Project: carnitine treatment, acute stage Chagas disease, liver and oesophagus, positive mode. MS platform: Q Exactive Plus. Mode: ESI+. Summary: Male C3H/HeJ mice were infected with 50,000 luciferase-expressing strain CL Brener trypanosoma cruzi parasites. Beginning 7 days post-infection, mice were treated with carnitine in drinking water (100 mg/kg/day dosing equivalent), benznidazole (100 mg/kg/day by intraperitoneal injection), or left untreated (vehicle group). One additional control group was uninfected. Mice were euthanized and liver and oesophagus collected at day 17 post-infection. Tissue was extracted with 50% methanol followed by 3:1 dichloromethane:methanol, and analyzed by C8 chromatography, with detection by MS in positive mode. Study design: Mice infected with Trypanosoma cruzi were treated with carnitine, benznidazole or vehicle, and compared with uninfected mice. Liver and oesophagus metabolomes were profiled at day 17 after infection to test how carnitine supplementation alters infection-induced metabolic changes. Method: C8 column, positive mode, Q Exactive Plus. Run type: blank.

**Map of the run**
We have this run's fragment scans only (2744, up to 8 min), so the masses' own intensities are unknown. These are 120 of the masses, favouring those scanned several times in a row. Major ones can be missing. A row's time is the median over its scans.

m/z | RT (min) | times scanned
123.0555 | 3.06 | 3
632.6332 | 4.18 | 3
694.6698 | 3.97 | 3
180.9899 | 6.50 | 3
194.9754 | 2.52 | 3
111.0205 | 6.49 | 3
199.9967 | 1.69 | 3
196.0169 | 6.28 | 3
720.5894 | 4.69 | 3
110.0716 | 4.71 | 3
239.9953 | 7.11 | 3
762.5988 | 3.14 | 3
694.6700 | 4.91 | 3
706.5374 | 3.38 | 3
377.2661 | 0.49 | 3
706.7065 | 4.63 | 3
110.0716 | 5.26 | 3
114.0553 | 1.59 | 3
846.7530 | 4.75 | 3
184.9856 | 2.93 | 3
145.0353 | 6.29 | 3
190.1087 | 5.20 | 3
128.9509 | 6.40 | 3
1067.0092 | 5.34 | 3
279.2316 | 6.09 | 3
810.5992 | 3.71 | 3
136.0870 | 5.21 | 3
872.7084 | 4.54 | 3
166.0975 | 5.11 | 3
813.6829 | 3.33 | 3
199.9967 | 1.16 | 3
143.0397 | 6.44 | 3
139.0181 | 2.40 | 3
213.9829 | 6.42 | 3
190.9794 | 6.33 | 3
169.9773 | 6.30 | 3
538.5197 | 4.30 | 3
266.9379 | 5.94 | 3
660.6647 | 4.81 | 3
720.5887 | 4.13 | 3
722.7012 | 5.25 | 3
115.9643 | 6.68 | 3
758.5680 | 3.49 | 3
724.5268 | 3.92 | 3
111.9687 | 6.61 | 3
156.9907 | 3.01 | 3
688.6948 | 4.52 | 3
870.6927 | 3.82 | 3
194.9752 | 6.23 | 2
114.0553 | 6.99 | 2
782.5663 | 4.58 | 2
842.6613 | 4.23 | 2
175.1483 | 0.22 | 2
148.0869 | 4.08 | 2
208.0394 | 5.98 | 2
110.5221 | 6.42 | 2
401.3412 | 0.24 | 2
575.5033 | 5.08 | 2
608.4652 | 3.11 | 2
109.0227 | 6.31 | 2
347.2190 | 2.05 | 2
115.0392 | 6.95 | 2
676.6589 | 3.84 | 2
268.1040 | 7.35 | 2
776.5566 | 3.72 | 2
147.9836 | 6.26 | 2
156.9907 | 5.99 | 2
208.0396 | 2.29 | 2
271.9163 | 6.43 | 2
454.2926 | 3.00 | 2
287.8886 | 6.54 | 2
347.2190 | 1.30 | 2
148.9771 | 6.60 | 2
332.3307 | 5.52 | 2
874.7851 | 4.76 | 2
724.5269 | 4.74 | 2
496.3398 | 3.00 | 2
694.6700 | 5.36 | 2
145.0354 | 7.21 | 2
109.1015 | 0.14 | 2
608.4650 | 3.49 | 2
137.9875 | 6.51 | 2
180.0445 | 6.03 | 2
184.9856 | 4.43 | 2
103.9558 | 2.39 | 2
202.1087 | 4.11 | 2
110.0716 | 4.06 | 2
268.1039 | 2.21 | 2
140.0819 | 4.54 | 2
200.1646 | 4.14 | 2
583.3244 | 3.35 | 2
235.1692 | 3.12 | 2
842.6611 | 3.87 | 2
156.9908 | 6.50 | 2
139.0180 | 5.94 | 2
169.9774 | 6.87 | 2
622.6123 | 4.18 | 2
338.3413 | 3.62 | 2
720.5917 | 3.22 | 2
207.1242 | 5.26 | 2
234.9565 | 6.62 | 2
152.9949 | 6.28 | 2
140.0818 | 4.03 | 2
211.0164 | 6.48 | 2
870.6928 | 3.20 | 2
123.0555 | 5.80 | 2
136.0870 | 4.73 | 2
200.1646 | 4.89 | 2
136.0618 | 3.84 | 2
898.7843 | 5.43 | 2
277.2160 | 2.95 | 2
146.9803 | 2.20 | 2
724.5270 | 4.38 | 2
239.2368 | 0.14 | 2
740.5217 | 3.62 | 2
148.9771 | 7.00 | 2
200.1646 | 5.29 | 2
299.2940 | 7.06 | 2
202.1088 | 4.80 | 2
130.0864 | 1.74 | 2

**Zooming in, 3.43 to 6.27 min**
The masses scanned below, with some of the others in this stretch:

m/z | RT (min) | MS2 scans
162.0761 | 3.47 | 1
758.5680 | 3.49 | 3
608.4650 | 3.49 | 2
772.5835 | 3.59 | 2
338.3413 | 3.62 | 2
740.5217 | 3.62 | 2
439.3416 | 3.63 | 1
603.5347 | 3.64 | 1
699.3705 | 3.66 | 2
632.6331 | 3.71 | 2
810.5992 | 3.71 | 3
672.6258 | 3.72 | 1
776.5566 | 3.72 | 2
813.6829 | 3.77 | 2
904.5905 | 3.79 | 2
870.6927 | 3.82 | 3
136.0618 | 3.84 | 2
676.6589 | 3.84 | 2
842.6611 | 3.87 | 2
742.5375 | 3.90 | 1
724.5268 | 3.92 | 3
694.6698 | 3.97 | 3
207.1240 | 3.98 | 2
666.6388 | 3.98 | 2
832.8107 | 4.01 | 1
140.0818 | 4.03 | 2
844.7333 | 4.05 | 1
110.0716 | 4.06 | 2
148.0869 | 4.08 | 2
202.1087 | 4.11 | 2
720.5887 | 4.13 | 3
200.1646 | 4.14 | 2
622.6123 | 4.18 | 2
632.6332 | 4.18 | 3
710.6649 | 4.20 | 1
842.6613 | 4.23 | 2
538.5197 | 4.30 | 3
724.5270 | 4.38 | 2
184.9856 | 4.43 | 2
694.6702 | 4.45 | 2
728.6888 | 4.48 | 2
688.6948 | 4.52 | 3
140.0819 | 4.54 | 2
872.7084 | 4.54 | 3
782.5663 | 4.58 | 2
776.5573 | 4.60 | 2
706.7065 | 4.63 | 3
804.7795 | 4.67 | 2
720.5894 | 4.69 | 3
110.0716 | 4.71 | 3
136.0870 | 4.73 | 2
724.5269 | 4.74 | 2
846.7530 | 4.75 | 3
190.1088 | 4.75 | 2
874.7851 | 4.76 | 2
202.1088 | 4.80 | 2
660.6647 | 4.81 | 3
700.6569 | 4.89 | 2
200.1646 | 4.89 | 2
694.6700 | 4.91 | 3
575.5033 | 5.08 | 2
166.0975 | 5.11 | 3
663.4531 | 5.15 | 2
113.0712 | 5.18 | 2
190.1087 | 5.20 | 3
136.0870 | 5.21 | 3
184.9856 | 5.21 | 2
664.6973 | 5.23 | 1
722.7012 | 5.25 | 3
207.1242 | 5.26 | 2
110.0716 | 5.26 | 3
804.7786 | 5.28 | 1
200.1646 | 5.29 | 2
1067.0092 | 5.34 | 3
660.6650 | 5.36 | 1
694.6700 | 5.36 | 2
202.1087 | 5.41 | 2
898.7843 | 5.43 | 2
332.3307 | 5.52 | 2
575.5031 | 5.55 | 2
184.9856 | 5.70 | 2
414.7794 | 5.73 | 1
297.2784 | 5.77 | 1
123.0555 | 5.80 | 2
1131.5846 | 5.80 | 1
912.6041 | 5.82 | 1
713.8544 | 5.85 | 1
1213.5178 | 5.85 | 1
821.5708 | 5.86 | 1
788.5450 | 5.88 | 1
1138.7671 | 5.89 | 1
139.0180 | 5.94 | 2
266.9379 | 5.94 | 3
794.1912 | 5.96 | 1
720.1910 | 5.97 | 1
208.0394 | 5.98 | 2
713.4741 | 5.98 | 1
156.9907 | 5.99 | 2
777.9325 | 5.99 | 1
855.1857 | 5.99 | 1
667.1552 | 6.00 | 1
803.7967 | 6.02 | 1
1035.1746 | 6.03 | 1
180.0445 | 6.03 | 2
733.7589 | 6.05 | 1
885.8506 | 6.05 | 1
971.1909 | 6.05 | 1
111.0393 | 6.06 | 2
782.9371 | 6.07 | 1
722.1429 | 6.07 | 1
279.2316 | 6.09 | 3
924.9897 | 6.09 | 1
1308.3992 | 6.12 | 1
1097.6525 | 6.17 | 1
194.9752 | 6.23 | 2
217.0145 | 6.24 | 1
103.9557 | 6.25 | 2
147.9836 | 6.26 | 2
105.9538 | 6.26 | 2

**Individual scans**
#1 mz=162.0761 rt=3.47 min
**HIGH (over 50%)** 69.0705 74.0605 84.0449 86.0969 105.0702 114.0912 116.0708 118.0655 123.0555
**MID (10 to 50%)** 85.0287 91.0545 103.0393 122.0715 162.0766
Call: Ion formula C6H12NO4+; adduct and structure open. (p = 0.99).
Peaks:
  69.0705 C5H9+ (loss of CH3NO4)
  74.0605 C3H8NO+ (loss of C3H4O3)
  84.0449 C4H6NO+ (loss of C2H6O3)
  85.0287 C4H5O2+ (loss of C2H7NO2)
  103.0393 C4H7O3+ (loss of C2H5NO)
  116.0708 C5H10NO2+ (loss of CH2O2)
  162.0766 C6H12NO4+ precursor
Ranked candidates for C6H11NO4 [M+H]+:
  3-aminoadipic acid, NC(CCC(=O)O)CC(=O)O (0.10)
  N-acetyl-threonine, CC(=O)NC(C(=O)O)C(C)O (0.06)
  not listed (0.84)

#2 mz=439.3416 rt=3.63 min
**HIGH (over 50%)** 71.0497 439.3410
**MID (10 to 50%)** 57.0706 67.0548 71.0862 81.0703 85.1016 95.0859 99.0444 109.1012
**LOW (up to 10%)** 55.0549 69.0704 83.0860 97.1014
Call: Ion formula C26H47O5+; adduct and structure open. (p = 0.97).
Peaks:
  55.0549 C4H7+
  57.0706 C4H9+
  67.0548 C5H7+
  69.0704 C5H9+
  71.0497 C4H7O+
  71.0862 C5H11+
  81.0703 C6H9+
  83.0860 C6H11+
  85.1016 C6H13+
  95.0859 C7H11+
  97.1014 C7H13+
  99.0444 C5H7O2+
  109.1012 C8H13+
  439.3410 C26H47O5+ precursor

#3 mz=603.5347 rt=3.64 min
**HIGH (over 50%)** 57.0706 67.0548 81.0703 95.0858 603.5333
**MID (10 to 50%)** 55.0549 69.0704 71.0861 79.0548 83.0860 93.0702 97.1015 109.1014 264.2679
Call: C39H71O4+; most likely C39H72O5 as [M+H-H2O]+. No structure assigned. (p = 0.91). Class: Glycerolipids.
Peaks:
  55.0549 C4H7+
  57.0706 C4H9+
  67.0548 C5H7+
  69.0704 C5H9+
  71.0861 C5H11+
  79.0548 C6H7+
  81.0703 C6H9+
  83.0860 C6H11+
  93.0702 C7H9+
  95.0858 C7H11+
  97.1015 C7H13+
  109.1014 C8H13+
  603.5333 C39H71O4+ precursor

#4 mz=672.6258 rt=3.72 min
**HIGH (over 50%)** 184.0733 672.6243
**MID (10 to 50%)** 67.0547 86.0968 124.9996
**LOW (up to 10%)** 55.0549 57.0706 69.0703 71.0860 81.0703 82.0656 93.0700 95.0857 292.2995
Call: Fragments with one fitting formula: 95.0857 C7H11+, 93.0700 C7H9+, 86.0968 C5H12N+, 82.0656 C5H8N+, 81.0703 C6H9+, 71.0860 C5H11+, 69.0703 C5H9+, 67.0547 C5H7+. No formula scored well. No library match.

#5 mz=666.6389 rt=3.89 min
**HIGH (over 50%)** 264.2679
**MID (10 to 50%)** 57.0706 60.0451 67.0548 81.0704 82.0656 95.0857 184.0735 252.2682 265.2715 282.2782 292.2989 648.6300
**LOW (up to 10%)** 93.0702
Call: Ion formula C42H84NO4+; adduct and structure open.

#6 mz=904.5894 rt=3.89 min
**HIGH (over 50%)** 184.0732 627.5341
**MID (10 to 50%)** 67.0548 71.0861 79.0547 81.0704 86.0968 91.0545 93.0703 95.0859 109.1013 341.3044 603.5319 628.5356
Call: Ion formula probably C47H87NO13P+. (p = 0.72).
Peaks:
  67.0548 C5H7+
  71.0861 C5H11+
  79.0547 C6H7+
  81.0704 C6H9+
  86.0968 C5H12N+
  91.0545 C7H7+
  93.0703 C7H9+
  95.0859 C7H11+
  109.1013 C8H13+
  184.0732 C5H15NO4P+

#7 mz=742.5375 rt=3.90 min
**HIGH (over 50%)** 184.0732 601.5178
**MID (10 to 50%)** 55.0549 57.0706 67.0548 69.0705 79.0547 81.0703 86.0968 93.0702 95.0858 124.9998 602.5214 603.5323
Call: Ion formula C41H77NO8P+; adduct and structure open. (p = 1.00). Class: Glycerophospholipids.
Peaks:
  55.0549 C4H7+
  57.0706 C4H9+
  67.0548 C5H7+
  69.0705 C5H9+
  79.0547 C6H7+
  81.0703 C6H9+
  86.0968 C5H12N+
  93.0702 C7H9+
  95.0858 C7H11+
  124.9998 C2H6O4P+
  184.0732 C5H15NO4P+

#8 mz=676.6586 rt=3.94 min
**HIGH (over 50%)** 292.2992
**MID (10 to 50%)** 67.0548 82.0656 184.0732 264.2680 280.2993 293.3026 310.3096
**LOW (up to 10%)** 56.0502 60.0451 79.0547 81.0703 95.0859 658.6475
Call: Lipid: Cer 44:2;O2 (C44H85NO3, [M+H]+).
Peaks:
  56.0502 C3H6N+
  60.0451 C2H6NO+
  67.0548 C5H7+
  79.0547 C6H7+
  81.0703 C6H9+
  82.0656 C5H8N+
  95.0859 C7H11+

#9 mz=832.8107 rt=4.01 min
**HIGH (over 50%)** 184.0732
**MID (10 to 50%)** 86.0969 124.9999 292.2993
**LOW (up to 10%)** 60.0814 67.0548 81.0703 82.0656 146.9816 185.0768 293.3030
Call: Fragments with one fitting formula: 86.0969 C5H12N+, 82.0656 C5H8N+, 60.0814 C3H10N+. No formula scored well. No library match.

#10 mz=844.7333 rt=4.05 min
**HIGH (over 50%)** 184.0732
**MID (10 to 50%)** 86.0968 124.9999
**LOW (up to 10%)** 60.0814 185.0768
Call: Tentatively the lipid SM 44:1;O2 (C49H99N2O6P, [M+H]+). What was isolated is the M+1 isotope of that ion. (p = 0.58)

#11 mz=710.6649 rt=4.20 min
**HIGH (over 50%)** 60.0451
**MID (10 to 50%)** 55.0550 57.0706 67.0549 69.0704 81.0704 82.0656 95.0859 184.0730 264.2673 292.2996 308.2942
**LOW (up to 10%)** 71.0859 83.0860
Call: Tentatively the lipid Cer 44:1;O4 (C44H87NO5, [M+H]+). (p = 0.69).
Peaks:
  55.0550 C4H7+
  57.0706 C4H9+
  60.0451 C2H6NO+
  67.0549 C5H7+
  69.0704 C5H9+
  71.0859 C5H11+
  81.0704 C6H9+
  82.0656 C5H8N+
  83.0860 C6H11+
  95.0859 C7H11+
  292.2996 C20H38N+

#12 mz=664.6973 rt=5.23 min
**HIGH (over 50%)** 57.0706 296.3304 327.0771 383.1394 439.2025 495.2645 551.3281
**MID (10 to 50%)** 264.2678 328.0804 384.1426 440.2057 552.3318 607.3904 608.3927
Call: No formula scored well. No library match.

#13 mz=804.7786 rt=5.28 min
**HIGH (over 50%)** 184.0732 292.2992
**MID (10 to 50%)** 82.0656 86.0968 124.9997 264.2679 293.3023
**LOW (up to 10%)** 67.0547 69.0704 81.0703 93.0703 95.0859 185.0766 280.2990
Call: Fragments with one fitting formula: 95.0859 C7H11+, 93.0703 C7H9+, 86.0968 C5H12N+, 82.0656 C5H8N+, 81.0703 C6H9+, 69.0704 C5H9+, 67.0547 C5H7+. No formula scored well. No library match.

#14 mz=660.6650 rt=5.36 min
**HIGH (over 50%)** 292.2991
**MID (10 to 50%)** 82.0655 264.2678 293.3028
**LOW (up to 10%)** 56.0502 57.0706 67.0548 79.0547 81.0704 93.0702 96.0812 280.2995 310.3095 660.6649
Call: Ion formula C44H86NO2+; adduct and structure open.

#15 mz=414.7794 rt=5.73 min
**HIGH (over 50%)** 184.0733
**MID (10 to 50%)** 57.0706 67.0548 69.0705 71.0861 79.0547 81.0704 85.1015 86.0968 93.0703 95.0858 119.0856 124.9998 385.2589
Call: Fragments with one fitting formula: 119.0856 C9H11+, 95.0858 C7H11+, 93.0703 C7H9+, 86.0968 C5H12N+, 85.1015 C6H13+, 81.0704 C6H9+, 79.0547 C6H7+, 71.0861 C5H11+, 69.0705 C5H9+, 67.0548 C5H7+. No formula scored well. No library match.

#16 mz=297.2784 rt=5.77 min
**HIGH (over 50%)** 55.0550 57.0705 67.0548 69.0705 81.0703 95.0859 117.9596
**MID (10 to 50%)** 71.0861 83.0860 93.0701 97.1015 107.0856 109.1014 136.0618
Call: Ion formula C19H37O2+; adduct and structure open. (p = 1.00). Class: Fatty Acyls.
Peaks:
  55.0550 C4H7+
  57.0705 C4H9+
  67.0548 C5H7+
  69.0705 C5H9+
  71.0861 C5H11+
  81.0703 C6H9+
  83.0860 C6H11+
  93.0701 C7H9+
  95.0859 C7H11+
  97.1015 C7H13+
  107.0856 C8H11+
  109.1014 C8H13+

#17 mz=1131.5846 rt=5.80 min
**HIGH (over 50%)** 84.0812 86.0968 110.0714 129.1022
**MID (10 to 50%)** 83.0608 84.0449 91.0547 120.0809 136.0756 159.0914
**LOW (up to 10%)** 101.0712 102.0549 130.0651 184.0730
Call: Fragments with one fitting formula: 136.0756 C8H10NO+, 130.0651 C9H8N+, 129.1022 C6H13N2O+, 120.0809 C8H10N+, 110.0714 C5H8N3+, 102.0549 C4H8NO2+, 101.0712 C4H9N2O+, 91.0547 C7H7+, 86.0968 C5H12N+, 84.0812 C5H10N+, 84.0449 C4H6NO+, 83.0608 C4H7N2+. No formula scored well. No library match.

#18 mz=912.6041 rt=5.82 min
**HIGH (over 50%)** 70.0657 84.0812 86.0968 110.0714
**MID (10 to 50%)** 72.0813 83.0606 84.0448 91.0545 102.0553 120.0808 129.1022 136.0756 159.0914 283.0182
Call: Fragments with one fitting formula: 136.0756 C8H10NO+, 129.1022 C6H13N2O+, 120.0808 C8H10N+, 110.0714 C5H8N3+, 102.0553 C4H8NO2+, 91.0545 C7H7+, 86.0968 C5H12N+, 84.0812 C5H10N+, 84.0448 C4H6NO+, 83.0606 C4H7N2+, 72.0813 C4H10N+, 70.0657 C4H8N+. No formula scored well. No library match.

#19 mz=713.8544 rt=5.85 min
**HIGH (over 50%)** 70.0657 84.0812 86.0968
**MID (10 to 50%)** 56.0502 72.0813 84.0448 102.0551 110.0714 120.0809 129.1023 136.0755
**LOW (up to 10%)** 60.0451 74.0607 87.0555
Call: Fragments with one fitting formula: 136.0755 C8H10NO+, 129.1023 C6H13N2O+, 120.0809 C8H10N+, 110.0714 C5H8N3+, 102.0551 C4H8NO2+, 87.0555 C3H7N2O+, 86.0968 C5H12N+, 84.0812 C5H10N+, 84.0448 C4H6NO+, 74.0607 C3H8NO+, 72.0813 C4H10N+, 70.0657 C4H8N+. No formula scored well. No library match.

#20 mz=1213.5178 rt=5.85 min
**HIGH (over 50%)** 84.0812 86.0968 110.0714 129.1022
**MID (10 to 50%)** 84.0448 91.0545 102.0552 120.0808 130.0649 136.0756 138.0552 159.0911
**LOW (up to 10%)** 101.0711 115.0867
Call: Fragments with one fitting formula: 138.0552 C7H8NO2+, 136.0756 C8H10NO+, 129.1022 C6H13N2O+, 120.0808 C8H10N+, 115.0867 C5H11N2O+, 110.0714 C5H8N3+, 102.0552 C4H8NO2+, 101.0711 C4H9N2O+, 91.0545 C7H7+, 86.0968 C5H12N+, 84.0812 C5H10N+, 84.0448 C4H6NO+. No formula scored well. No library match.

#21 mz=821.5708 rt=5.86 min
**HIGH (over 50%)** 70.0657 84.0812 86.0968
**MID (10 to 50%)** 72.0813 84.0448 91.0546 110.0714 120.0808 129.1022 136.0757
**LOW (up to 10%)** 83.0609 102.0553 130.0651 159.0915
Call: Fragments with one fitting formula: 136.0757 C8H10NO+, 130.0651 C9H8N+, 129.1022 C6H13N2O+, 120.0808 C8H10N+, 110.0714 C5H8N3+, 102.0553 C4H8NO2+, 91.0546 C7H7+, 86.0968 C5H12N+, 84.0812 C5H10N+, 84.0448 C4H6NO+, 83.0609 C4H7N2+, 72.0813 C4H10N+, 70.0657 C4H8N+. No formula scored well. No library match.

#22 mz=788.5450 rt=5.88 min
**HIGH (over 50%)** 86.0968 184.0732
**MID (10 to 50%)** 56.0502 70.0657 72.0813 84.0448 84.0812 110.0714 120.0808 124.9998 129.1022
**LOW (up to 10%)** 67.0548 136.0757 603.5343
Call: Probably PS 36:2, C42H78NO10P, as [M+H]+. (p = 0.72).
Peaks:
  56.0502 C3H6N+
  67.0548 C5H7+
  70.0657 C4H8N+
  72.0813 C4H10N+
  84.0448 C4H6NO+
  84.0812 C5H10N+
  86.0968 C5H12N+
  120.0808 C8H10N+
  124.9998 C2H6O4P+
  136.0757 C8H10NO+
  184.0732 C5H15NO4P+
  603.5343 C39H71O4+

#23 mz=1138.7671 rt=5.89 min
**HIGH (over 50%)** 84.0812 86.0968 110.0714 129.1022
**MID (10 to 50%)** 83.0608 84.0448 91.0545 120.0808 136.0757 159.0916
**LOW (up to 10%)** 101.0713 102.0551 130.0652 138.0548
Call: Fragments with one fitting formula: 159.0916 C10H11N2+, 138.0548 C7H8NO2+, 136.0757 C8H10NO+, 130.0652 C9H8N+, 129.1022 C6H13N2O+, 120.0808 C8H10N+, 110.0714 C5H8N3+, 102.0551 C4H8NO2+, 101.0713 C4H9N2O+, 91.0545 C7H7+, 86.0968 C5H12N+, 84.0812 C5H10N+, 84.0448 C4H6NO+, 83.0608 C4H7N2+. No formula scored well. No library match.

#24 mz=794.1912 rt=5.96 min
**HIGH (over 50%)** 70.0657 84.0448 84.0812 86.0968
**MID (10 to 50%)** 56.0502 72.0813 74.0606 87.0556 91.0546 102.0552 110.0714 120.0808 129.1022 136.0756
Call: Fragments with one fitting formula: 136.0756 C8H10NO+, 129.1022 C6H13N2O+, 120.0808 C8H10N+, 110.0714 C5H8N3+, 102.0552 C4H8NO2+, 91.0546 C7H7+, 87.0556 C3H7N2O+, 86.0968 C5H12N+, 84.0812 C5H10N+, 84.0448 C4H6NO+, 74.0606 C3H8NO+, 72.0813 C4H10N+, 70.0657 C4H8N+. No formula scored well. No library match.

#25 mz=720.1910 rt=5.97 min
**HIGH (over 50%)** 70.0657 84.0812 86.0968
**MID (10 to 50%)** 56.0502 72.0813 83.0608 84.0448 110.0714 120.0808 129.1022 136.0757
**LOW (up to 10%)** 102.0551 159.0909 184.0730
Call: Fragments with one fitting formula: 136.0757 C8H10NO+, 129.1022 C6H13N2O+, 120.0808 C8H10N+, 110.0714 C5H8N3+, 102.0551 C4H8NO2+, 86.0968 C5H12N+, 84.0812 C5H10N+, 84.0448 C4H6NO+, 83.0608 C4H7N2+, 72.0813 C4H10N+, 70.0657 C4H8N+. No formula scored well. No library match.

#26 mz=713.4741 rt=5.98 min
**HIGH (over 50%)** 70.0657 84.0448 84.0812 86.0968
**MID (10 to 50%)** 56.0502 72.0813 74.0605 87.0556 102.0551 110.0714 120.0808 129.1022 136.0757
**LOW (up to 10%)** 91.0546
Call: Fragments with one fitting formula: 136.0757 C8H10NO+, 129.1022 C6H13N2O+, 120.0808 C8H10N+, 110.0714 C5H8N3+, 102.0551 C4H8NO2+, 91.0546 C7H7+, 87.0556 C3H7N2O+, 86.0968 C5H12N+, 84.0812 C5H10N+, 84.0448 C4H6NO+, 74.0605 C3H8NO+, 72.0813 C4H10N+, 70.0657 C4H8N+. No formula scored well. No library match.

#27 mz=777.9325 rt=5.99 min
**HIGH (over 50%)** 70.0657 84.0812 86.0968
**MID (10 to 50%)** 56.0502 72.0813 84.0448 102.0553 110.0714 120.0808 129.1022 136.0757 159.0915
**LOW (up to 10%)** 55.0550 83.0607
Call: Fragments with one fitting formula: 136.0757 C8H10NO+, 129.1022 C6H13N2O+, 120.0808 C8H10N+, 110.0714 C5H8N3+, 102.0553 C4H8NO2+, 86.0968 C5H12N+, 84.0812 C5H10N+, 84.0448 C4H6NO+, 83.0607 C4H7N2+, 72.0813 C4H10N+, 70.0657 C4H8N+. No formula scored well. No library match.

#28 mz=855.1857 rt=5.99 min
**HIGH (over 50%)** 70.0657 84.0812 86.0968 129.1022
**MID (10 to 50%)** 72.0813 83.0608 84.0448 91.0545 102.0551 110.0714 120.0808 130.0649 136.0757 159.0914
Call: Fragments with one fitting formula: 136.0757 C8H10NO+, 129.1022 C6H13N2O+, 120.0808 C8H10N+, 110.0714 C5H8N3+, 102.0551 C4H8NO2+, 91.0545 C7H7+, 86.0968 C5H12N+, 84.0812 C5H10N+, 84.0448 C4H6NO+, 83.0608 C4H7N2+, 72.0813 C4H10N+, 70.0657 C4H8N+. No formula scored well. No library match.

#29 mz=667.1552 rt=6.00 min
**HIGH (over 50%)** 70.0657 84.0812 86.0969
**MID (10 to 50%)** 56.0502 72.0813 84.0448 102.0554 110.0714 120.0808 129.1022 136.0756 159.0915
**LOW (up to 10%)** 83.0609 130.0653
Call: Fragments with one fitting formula: 136.0756 C8H10NO+, 130.0653 C9H8N+, 129.1022 C6H13N2O+, 120.0808 C8H10N+, 110.0714 C5H8N3+, 102.0554 C4H8NO2+, 86.0969 C5H12N+, 84.0812 C5H10N+, 84.0448 C4H6NO+, 83.0609 C4H7N2+, 72.0813 C4H10N+, 70.0657 C4H8N+. No formula scored well. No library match.

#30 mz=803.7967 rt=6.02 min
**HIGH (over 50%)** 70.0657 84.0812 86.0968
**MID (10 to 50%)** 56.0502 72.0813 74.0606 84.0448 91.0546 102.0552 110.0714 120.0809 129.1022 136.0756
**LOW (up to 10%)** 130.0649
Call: Fragments with one fitting formula: 136.0756 C8H10NO+, 129.1022 C6H13N2O+, 120.0809 C8H10N+, 110.0714 C5H8N3+, 102.0552 C4H8NO2+, 91.0546 C7H7+, 86.0968 C5H12N+, 84.0812 C5H10N+, 84.0448 C4H6NO+, 74.0606 C3H8NO+, 72.0813 C4H10N+, 70.0657 C4H8N+. No formula scored well. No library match.

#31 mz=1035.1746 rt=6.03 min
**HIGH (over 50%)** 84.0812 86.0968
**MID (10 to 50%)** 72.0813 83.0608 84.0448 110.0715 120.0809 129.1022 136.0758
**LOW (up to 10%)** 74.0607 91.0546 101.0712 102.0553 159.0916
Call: Fragments with one fitting formula: 159.0916 C10H11N2+, 136.0758 C8H10NO+, 129.1022 C6H13N2O+, 120.0809 C8H10N+, 110.0715 C5H8N3+, 102.0553 C4H8NO2+, 101.0712 C4H9N2O+, 91.0546 C7H7+, 86.0968 C5H12N+, 84.0812 C5H10N+, 84.0448 C4H6NO+, 83.0608 C4H7N2+, 74.0607 C3H8NO+, 72.0813 C4H10N+. No formula scored well. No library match.

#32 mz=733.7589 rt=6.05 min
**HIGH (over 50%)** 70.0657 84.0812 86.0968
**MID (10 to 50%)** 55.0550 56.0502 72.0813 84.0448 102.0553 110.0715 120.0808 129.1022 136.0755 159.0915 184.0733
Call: Fragments with one fitting formula: 136.0755 C8H10NO+, 129.1022 C6H13N2O+, 120.0808 C8H10N+, 110.0715 C5H8N3+, 102.0553 C4H8NO2+, 86.0968 C5H12N+, 84.0812 C5H10N+, 84.0448 C4H6NO+, 72.0813 C4H10N+, 70.0657 C4H8N+. No formula scored well. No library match.

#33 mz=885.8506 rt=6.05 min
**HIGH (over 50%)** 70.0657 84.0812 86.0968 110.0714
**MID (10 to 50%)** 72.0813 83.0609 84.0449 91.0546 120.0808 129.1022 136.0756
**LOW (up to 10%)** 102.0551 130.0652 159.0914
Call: Fragments with one fitting formula: 136.0756 C8H10NO+, 130.0652 C9H8N+, 129.1022 C6H13N2O+, 120.0808 C8H10N+, 110.0714 C5H8N3+, 102.0551 C4H8NO2+, 91.0546 C7H7+, 86.0968 C5H12N+, 84.0812 C5H10N+, 84.0449 C4H6NO+, 83.0609 C4H7N2+, 72.0813 C4H10N+, 70.0657 C4H8N+. No formula scored well. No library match.

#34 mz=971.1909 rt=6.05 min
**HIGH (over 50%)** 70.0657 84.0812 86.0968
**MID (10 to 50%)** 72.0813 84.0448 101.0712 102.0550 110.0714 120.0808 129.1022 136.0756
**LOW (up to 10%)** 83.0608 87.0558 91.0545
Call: Fragments with one fitting formula: 136.0756 C8H10NO+, 129.1022 C6H13N2O+, 120.0808 C8H10N+, 110.0714 C5H8N3+, 102.0550 C4H8NO2+, 101.0712 C4H9N2O+, 91.0545 C7H7+, 87.0558 C3H7N2O+, 86.0968 C5H12N+, 84.0812 C5H10N+, 84.0448 C4H6NO+, 83.0608 C4H7N2+, 72.0813 C4H10N+, 70.0657 C4H8N+. No formula scored well. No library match.

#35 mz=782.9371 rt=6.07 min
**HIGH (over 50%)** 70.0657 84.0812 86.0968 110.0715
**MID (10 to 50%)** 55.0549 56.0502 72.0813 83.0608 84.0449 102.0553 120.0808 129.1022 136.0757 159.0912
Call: Fragments with one fitting formula: 136.0757 C8H10NO+, 129.1022 C6H13N2O+, 120.0808 C8H10N+, 110.0715 C5H8N3+, 102.0553 C4H8NO2+, 86.0968 C5H12N+, 84.0812 C5H10N+, 84.0449 C4H6NO+, 83.0608 C4H7N2+, 72.0813 C4H10N+, 70.0657 C4H8N+. No formula scored well. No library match.

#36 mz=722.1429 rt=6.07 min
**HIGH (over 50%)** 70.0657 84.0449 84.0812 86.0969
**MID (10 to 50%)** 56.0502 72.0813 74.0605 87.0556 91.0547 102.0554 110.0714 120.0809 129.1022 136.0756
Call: Fragments with one fitting formula: 136.0756 C8H10NO+, 129.1022 C6H13N2O+, 120.0809 C8H10N+, 110.0714 C5H8N3+, 102.0554 C4H8NO2+, 91.0547 C7H7+, 87.0556 C3H7N2O+, 86.0969 C5H12N+, 84.0812 C5H10N+, 84.0449 C4H6NO+, 74.0605 C3H8NO+, 72.0813 C4H10N+, 70.0657 C4H8N+. No formula scored well. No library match.

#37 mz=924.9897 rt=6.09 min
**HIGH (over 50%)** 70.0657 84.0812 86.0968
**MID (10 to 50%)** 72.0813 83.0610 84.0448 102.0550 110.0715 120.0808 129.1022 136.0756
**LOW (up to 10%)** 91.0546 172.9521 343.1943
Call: Fragments with one fitting formula: 136.0756 C8H10NO+, 129.1022 C6H13N2O+, 120.0808 C8H10N+, 110.0715 C5H8N3+, 102.0550 C4H8NO2+, 91.0546 C7H7+, 86.0968 C5H12N+, 84.0812 C5H10N+, 84.0448 C4H6NO+, 83.0610 C4H7N2+, 72.0813 C4H10N+, 70.0657 C4H8N+. No formula scored well. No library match.

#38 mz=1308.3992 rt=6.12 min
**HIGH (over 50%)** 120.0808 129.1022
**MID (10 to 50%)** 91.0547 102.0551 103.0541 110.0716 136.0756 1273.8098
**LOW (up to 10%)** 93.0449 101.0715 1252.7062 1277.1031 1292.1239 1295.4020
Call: Fragments with one fitting formula: 136.0756 C8H10NO+, 129.1022 C6H13N2O+, 120.0808 C8H10N+, 110.0716 C5H8N3+, 103.0541 C8H7+, 102.0551 C4H8NO2+, 101.0715 C4H9N2O+, 93.0449 C5H5N2+, 91.0547 C7H7+. No formula scored well. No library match.

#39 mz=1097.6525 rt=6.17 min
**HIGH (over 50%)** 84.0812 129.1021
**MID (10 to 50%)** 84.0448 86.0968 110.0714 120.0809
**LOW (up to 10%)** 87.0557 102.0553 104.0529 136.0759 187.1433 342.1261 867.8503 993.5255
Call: Fragments with one fitting formula: 136.0759 C8H10NO+, 129.1021 C6H13N2O+, 120.0809 C8H10N+, 110.0714 C5H8N3+, 87.0557 C3H7N2O+, 86.0968 C5H12N+, 84.0812 C5H10N+, 84.0448 C4H6NO+. No formula scored well. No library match.

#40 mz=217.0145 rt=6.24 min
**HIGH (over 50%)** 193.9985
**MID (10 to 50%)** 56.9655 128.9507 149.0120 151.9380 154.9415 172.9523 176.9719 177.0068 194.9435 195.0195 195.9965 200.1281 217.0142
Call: No formula scored well. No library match.

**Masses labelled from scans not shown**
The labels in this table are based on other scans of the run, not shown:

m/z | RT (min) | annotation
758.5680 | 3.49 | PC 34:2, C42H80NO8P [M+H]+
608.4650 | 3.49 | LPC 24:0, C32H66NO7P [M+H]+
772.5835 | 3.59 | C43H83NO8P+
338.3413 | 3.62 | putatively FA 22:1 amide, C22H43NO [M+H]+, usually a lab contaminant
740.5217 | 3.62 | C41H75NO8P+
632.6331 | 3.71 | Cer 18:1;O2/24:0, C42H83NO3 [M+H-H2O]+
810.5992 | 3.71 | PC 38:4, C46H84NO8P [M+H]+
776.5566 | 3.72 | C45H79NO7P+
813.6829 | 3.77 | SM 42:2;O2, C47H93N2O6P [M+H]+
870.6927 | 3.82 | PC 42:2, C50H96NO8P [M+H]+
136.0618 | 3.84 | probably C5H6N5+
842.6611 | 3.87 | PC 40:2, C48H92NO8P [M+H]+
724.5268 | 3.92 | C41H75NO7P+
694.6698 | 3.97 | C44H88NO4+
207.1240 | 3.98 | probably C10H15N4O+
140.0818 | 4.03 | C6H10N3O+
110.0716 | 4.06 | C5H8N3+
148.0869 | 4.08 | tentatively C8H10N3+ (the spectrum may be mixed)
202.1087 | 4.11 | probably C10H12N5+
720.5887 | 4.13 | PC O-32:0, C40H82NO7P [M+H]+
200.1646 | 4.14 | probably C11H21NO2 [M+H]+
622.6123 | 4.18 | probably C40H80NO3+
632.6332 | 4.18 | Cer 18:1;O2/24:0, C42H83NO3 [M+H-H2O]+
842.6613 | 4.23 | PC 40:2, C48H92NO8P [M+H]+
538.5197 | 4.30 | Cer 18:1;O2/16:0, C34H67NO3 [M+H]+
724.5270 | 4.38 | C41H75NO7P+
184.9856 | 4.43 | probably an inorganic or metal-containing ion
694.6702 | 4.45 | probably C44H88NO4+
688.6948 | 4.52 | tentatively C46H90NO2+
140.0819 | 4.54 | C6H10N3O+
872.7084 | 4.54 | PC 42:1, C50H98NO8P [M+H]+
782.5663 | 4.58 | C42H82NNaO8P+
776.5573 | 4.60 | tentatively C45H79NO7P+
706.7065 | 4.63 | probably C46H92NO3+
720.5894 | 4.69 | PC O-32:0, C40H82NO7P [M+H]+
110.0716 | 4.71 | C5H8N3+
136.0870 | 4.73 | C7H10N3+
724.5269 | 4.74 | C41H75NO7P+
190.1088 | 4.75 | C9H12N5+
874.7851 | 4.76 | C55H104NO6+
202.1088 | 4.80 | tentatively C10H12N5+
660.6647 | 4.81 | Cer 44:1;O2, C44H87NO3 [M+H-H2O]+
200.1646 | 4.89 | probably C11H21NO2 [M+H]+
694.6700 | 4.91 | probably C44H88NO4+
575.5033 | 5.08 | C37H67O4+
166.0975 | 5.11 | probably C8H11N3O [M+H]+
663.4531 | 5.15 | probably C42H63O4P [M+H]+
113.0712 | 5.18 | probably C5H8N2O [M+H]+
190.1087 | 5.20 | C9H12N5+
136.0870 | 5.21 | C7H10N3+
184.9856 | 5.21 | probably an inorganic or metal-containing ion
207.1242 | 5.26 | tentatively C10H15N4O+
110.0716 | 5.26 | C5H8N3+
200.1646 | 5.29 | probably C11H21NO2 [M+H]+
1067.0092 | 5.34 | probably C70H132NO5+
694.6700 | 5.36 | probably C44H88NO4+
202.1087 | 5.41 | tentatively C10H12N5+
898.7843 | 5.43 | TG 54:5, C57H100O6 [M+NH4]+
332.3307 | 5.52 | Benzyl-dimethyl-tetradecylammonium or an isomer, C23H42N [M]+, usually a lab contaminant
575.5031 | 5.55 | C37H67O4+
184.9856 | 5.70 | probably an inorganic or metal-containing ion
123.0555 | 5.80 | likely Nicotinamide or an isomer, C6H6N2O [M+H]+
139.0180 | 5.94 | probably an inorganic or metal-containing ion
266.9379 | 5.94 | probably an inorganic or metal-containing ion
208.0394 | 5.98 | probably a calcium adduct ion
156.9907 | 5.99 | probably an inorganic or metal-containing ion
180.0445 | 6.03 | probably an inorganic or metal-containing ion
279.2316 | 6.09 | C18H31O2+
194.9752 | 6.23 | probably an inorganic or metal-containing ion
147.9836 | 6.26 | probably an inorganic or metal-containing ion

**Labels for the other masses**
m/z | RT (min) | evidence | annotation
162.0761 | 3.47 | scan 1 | C6H12NO4+
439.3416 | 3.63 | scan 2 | C26H47O5+
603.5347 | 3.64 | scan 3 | probably C39H72O5 [M+H-H2O]+
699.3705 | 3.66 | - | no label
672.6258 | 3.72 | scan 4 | no label
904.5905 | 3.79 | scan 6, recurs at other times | tentatively C47H87NO13P+ (perhaps background, or a peak's tail)
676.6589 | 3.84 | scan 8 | Cer 44:2;O2, C44H85NO3 [M+H]+
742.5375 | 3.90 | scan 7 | C41H77NO8P+
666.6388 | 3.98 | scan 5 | probably C42H84NO4+
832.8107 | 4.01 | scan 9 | no label
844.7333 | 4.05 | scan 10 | perhaps an isotope peak of C49H100N2O6P+
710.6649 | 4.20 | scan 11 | tentatively Cer 44:1;O4, C44H87NO5 [M+H]+
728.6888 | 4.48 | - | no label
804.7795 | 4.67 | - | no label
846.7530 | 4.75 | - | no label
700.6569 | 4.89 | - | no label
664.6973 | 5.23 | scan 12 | no label
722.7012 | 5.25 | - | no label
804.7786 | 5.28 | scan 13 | no label
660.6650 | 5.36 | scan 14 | probably C44H86NO2+
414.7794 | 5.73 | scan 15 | no label
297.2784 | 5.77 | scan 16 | C19H37O2+
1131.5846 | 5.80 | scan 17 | no label
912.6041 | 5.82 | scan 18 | no label
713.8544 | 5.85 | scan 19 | no label
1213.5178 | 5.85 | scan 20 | no label
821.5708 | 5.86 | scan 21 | no label
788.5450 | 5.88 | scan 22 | likely PS 36:2, C42H78NO10P [M+H]+
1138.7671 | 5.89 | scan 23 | no label
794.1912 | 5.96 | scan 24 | no label
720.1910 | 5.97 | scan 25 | no label
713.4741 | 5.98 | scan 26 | no label
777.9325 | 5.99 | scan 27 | no label
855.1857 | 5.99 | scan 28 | no label
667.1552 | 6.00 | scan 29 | no label
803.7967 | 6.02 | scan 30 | no label
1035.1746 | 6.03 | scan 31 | no label
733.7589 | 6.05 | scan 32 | no label
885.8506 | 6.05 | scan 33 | no label
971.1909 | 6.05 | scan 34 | no label
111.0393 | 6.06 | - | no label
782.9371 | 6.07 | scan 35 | no label
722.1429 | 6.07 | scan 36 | no label
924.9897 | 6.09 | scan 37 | no label
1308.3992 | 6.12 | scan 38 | no label
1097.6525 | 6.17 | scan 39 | no label
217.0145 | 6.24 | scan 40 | no label
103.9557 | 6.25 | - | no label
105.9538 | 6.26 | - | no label